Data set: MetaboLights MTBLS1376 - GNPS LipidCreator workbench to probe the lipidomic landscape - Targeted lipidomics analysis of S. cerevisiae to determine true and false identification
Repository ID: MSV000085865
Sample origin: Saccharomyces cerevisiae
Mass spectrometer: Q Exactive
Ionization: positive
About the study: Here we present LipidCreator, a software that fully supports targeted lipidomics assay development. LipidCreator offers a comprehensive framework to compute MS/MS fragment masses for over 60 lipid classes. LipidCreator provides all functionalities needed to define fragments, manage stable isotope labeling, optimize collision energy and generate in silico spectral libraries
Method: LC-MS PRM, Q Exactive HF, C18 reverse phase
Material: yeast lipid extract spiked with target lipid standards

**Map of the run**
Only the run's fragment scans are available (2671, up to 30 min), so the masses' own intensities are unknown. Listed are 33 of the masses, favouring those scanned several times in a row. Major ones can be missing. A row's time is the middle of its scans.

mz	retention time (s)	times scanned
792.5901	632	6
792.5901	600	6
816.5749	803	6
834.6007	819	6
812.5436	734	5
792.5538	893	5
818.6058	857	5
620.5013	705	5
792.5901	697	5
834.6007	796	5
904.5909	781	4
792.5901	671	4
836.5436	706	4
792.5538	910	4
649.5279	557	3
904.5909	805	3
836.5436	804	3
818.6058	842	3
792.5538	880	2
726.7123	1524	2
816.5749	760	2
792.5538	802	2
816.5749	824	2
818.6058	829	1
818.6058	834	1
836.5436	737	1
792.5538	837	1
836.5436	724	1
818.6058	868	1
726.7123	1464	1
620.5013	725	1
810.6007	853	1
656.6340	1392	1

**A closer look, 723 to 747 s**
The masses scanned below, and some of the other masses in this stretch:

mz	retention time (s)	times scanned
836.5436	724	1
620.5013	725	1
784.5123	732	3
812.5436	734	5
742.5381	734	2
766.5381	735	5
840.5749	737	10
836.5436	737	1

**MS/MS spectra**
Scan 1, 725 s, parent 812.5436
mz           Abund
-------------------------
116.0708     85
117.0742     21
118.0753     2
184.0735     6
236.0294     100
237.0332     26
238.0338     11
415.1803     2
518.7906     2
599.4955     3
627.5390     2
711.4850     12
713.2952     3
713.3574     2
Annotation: Tentatively the lipid PS 38:4 (C44H78NO10P, [M+H]+). This scan alone may not settle the call.
Assigned peaks: 116.0708 C5H10NO2+; 184.0735 C5H15NO4P+

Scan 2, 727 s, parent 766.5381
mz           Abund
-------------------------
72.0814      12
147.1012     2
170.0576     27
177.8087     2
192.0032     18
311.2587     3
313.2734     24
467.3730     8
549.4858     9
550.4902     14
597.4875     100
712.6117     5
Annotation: Tentatively CCC=CCC=CCC=CCC=CCC=CCCCC(=O)OCC(COP(=O)(O)OCCN(C)C)OC(=O)CCCCCCCCCCCCCCC or a related isomer (C43H76NO8P, [M+H]+). Class: Glycerophospholipids.
Structure candidates for C43H76NO8P [M+H]+, most likely first: CCC=CCC=CCC=CCC=CCC=CCCCC(=O)OCC(COP(=O)(O)OCCN(C)C)OC(=O)CCCCCCCCCCCCCCC: 0.19; CCC=CCC=CCC=CCC=CCC=CCCCC(=O)OC(COC(=O)CCCCCCCCCCCCCCC)COP(=O)(O)OCCN(C)C: 0.17; CCCCCC=CCC=CCC=CCCCCC(=O)OC(COC(=O)CCCCCCCC=CCC=CCCCCC)COP(=O)(O)OCCN(C)C: 0.10; CCCCC=CCCCCCCCC(=O)OC(COC(=O)CCCCCC=CCC=CCC=CCC=CCCCCC)COP(=O)(O)OCCN(C)C: 0.04; CCCCC=CCCCCCCCC(=O)OCC(COP(=O)(O)OCCN(C)C)OC(=O)CCCCCC=CCC=CCC=CCC=CCCCCC: 0.03; not listed: 0.47
Assigned peaks: 72.0814 C4H10N+; 170.0576 C4H13NO4P+; 313.2734 C19H37O3+; 467.3730 C28H51O5+

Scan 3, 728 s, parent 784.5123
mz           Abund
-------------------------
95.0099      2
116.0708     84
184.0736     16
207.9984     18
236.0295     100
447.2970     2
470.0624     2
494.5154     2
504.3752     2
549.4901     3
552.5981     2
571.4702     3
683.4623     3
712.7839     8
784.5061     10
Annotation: Likely the lipid PS 36:4 (C42H74NO10P, [M+H]+). This scan alone may not settle the call.
Assigned peaks: 116.0708 C5H10NO2+; 184.0736 C5H15NO4P+; 784.5061 C42H75NO10P+ (precursor)

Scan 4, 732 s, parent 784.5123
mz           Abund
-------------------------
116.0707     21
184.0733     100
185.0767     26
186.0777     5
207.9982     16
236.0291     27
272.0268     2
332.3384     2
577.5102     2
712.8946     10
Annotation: Lipid PS 36:4 (C42H74NO10P, [M+H]+); chains and positions are not fixed.
Assigned peaks: 116.0707 C5H10NO2+; 184.0733 C5H15NO4P+

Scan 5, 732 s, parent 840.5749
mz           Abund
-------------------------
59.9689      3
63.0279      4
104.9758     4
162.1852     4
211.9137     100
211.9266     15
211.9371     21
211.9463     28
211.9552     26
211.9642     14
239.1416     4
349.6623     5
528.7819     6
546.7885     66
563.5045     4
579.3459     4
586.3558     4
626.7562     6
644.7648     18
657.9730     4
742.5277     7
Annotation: Ion formula probably C46H83NO10P+. This scan alone may not settle the call. Much of the strong signal is not assigned to this ion.

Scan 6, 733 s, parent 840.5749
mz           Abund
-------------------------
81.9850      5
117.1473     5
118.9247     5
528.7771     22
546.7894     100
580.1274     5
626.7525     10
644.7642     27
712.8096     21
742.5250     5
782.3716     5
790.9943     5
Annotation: Ion formula probably C46H83NO10P+. This scan alone may not settle the call. Much of the strong signal is not assigned to this ion.

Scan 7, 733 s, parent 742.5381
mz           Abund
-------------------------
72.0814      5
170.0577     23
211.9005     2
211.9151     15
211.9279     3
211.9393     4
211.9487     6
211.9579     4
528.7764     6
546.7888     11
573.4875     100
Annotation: Ion C41H77NO8P+, likely [M+H]+ of C41H76NO8P; structure open. Class: Glycerophospholipids.
Structure candidates for C41H76NO8P [M+H]+, most likely first: CCCCCC=CCC=CCCCCCCCC(=O)OCC(COP(=O)(O)OCCN(C)C)OC(=O)CCCCCCCC=CCCCCCC: 0.07; CCCCCC=CCC=CCCCCCCCC(=O)OC(COC(=O)CCCCCCCC=CCCCCCC)COP(=O)(O)OCCN(C)C: 0.07; not listed: 0.86
Assigned peaks: 72.0814 C4H10N+; 170.0577 C4H13NO4P+; 573.4875 C37H65O4+

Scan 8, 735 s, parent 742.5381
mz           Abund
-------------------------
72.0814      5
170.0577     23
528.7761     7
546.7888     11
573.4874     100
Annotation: Ion C41H77NO8P+, likely [M+H]+ of C41H76NO8P; structure open. Class: Glycerophospholipids.
Structure candidates for C41H76NO8P [M+H]+, most likely first: CCCCCC=CCC=CCC=CCCCCC(=O)OCC(COP(=O)(O)OCCN(C)C)OC(=O)CCCCCCCCCCCCCCC: 0.09; CCCCCC=CCC=CCCCCCCCC(=O)OC(COC(=O)CCCCCCCC=CCCCCCC)COP(=O)(O)OCCN(C)C: 0.06; CCCCC=CCCCCCCCC(=O)OC(COC(=O)CCCCCCCCCC=CCC=CCCCCC)COP(=O)(O)OCCN(C)C: 0.03; not listed: 0.82
Assigned peaks: 72.0814 C4H10N+; 170.0577 C4H13NO4P+; 573.4874 C37H65O4+

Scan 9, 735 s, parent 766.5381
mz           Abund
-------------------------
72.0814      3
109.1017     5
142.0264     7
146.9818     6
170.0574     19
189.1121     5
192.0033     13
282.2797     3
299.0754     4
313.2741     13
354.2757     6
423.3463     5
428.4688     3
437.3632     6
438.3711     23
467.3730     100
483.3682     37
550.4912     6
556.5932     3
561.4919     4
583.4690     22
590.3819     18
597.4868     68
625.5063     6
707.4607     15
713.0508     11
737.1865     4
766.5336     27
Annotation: Tentatively CCC=CCC=CCC=CCC=CCC=CCCCC(=O)OCC(COP(=O)(O)OCCN(C)C)OC(=O)CCCCCCCCCCCCCCC or a related isomer (C43H76NO8P, [M+H]+). Class: Glycerophospholipids. This scan alone may not settle the call.
Structure candidates for C43H76NO8P [M+H]+, most likely first: CCC=CCC=CCC=CCC=CCC=CCCCC(=O)OCC(COP(=O)(O)OCCN(C)C)OC(=O)CCCCCCCCCCCCCCC: 0.17; CCC=CCC=CCC=CCC=CCC=CCCCC(=O)OC(COC(=O)CCCCCCCCCCCCCCC)COP(=O)(O)OCCN(C)C: 0.16; CCCCCC=CCC=CCC=CCCCCC(=O)OC(COC(=O)CCCCCCCC=CCC=CCCCCC)COP(=O)(O)OCCN(C)C: 0.09; CCCCC=CCCCCCCCC(=O)OC(COC(=O)CCCCCC=CCC=CCC=CCC=CCCCCC)COP(=O)(O)OCCN(C)C: 0.04; CCCCC=CCCCCCCCC(=O)OCC(COP(=O)(O)OCCN(C)C)OC(=O)CCCCCC=CCC=CCC=CCC=CCCCCC: 0.03; not listed: 0.51
Assigned peaks: 109.1017 C8H13+; 142.0264 C2H9NO4P+; 170.0574 C4H13NO4P+; 189.1121 C9H17O4+; 313.2741 C19H37O3+; 423.3463 C26H47O4+; 437.3632 C27H49O4+; 438.3711 C23H53NO4P+; 467.3730 C28H51O5+; 583.4690 C31H68O7P+; 590.3819 C30H57NO8P+; 766.5336 C43H77NO8P+ (precursor)

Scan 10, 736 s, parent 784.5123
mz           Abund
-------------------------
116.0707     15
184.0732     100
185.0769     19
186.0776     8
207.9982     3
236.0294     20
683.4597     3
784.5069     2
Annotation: Lipid PS 36:4 (C42H74NO10P, [M+H]+); chains and positions are not fixed.
Assigned peaks: 116.0707 C5H10NO2+; 184.0732 C5H15NO4P+; 784.5069 C42H75NO10P+ (precursor)

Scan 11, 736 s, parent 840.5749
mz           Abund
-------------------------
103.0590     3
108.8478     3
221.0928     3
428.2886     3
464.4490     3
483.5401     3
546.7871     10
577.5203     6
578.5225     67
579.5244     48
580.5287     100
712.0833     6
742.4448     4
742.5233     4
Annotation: Ion formula probably C46H83NO10P+.

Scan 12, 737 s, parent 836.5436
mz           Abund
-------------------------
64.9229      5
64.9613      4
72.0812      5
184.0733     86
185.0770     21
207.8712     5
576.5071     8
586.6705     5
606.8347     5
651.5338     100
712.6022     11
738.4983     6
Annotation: phosphatidylserine; PS 40:6; C46H78NO10P; [M+H]+.
Assigned peaks: 72.0812 C4H10N+

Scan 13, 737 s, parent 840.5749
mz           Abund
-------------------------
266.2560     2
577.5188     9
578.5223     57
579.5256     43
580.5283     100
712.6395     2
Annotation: Ion formula probably C46H83NO10P+.

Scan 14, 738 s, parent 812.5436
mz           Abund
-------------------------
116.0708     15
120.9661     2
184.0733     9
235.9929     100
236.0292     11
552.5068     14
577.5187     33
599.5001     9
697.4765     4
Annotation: Tentatively the lipid PS 38:4 (C44H78NO10P, [M+H]+). This scan alone may not settle the call.
Assigned peaks: 116.0708 C5H10NO2+; 184.0733 C5H15NO4P+; 577.5187 C37H69O4+

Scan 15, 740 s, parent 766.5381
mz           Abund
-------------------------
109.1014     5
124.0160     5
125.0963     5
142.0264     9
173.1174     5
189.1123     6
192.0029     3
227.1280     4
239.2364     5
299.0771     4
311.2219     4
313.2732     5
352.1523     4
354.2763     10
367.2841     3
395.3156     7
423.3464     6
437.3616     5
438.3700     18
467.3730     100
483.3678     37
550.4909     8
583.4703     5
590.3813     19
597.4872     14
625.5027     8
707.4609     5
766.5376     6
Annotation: Ion C43H77NO8P+, likely [M+H]+ of C43H76NO8P; structure open. This scan alone may not settle the call.
Structure candidates for C43H76NO8P [M+H]+, most likely first: CCC=CCC=CCC=CCC=CCC=CCCCC(=O)OCC(COP(=O)(O)OCCN(C)C)OC(=O)CCCCCCCCCCCCCCC: 0.14; CCC=CCC=CCC=CCC=CCC=CCCCC(=O)OC(COC(=O)CCCCCCCCCCCCCCC)COP(=O)(O)OCCN(C)C: 0.13; CCCCCC=CCC=CCC=CCCCCC(=O)OC(COC(=O)CCCCCCCC=CCC=CCCCCC)COP(=O)(O)OCCN(C)C: 0.07; CCCCC=CCCCCCCCC(=O)OC(COC(=O)CCCCCC=CCC=CCC=CCC=CCCCCC)COP(=O)(O)OCCN(C)C: 0.03; not listed: 0.63
Assigned peaks: 109.1014 C8H13+; 124.0160 C2H7NO3P+; 125.0963 C8H13O+; 142.0264 C2H9NO4P+; 173.1174 C9H17O3+; 189.1123 C9H17O4+; 239.2364 C16H31O+; 313.2732 C19H37O3+; 354.2763 C17H41NO4P+; 395.3156 C24H43O4+; 423.3464 C26H47O4+; 438.3700 C23H53NO4P+; 467.3730 C28H51O5+; 583.4703 C31H68O7P+; 590.3813 C30H57NO8P+; 766.5376 C43H77NO8P+ (precursor)

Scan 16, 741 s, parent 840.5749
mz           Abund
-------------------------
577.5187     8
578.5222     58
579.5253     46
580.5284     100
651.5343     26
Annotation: Ion formula probably C46H83NO10P+.

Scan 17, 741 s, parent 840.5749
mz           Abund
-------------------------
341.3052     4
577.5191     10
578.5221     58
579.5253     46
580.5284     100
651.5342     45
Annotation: [M+NH4]+ of PG 40:6, C46H79O10P (rule-based lipid annotation).
Assigned peaks: 577.5191 C37H69O4+

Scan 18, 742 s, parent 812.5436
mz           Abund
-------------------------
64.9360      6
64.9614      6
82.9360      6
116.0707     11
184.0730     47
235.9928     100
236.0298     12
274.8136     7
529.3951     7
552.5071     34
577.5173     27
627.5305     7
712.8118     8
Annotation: Tentatively the lipid PS 38:4 (C44H78NO10P, [M+H]+). This scan alone may not settle the call.
Assigned peaks: 116.0707 C5H10NO2+; 184.0730 C5H15NO4P+

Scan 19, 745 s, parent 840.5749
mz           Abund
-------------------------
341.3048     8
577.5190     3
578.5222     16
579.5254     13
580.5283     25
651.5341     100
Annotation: Level 3: PG 40:6 | C46H79O10P | [M+NH4]+.
Assigned peaks: 341.3048 C21H41O3+

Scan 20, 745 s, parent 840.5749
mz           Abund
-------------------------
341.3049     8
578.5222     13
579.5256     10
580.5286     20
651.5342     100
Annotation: Lipid: PG 40:6 (C46H79O10P, [M+NH4]+).
Assigned peaks: 341.3049 C21H41O3+

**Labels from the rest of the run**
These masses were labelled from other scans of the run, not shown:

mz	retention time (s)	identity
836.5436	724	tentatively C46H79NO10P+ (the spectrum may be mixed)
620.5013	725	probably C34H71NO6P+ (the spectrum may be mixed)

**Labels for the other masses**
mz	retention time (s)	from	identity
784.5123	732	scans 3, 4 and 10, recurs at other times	likely PS 36:4, C42H74NO10P [M+H]+ (perhaps background, or a peak's tail)
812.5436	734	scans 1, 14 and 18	tentatively PS 38:4, C44H78NO10P [M+H]+
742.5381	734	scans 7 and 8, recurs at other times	probably C41H76NO8P [M+H]+ (perhaps background, or a peak's tail)
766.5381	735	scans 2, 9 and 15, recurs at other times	tentatively CCC=CCC=CCC=CCC=CCC=CCCCC(=O)OCC(COP(=O)(O)OCCN(C)C)OC(=O)CCCCCCCCCCCCCCC or an isomer, C43H76NO8P [M+H]+ (perhaps background, or a peak's tail)
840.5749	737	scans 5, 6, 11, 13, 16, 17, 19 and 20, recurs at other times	PG 40:6 or its isomer BMP, C46H79O10P [M+NH4]+ (perhaps background, or a peak's tail)
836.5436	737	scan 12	PS 40:6, C46H78NO10P [M+H]+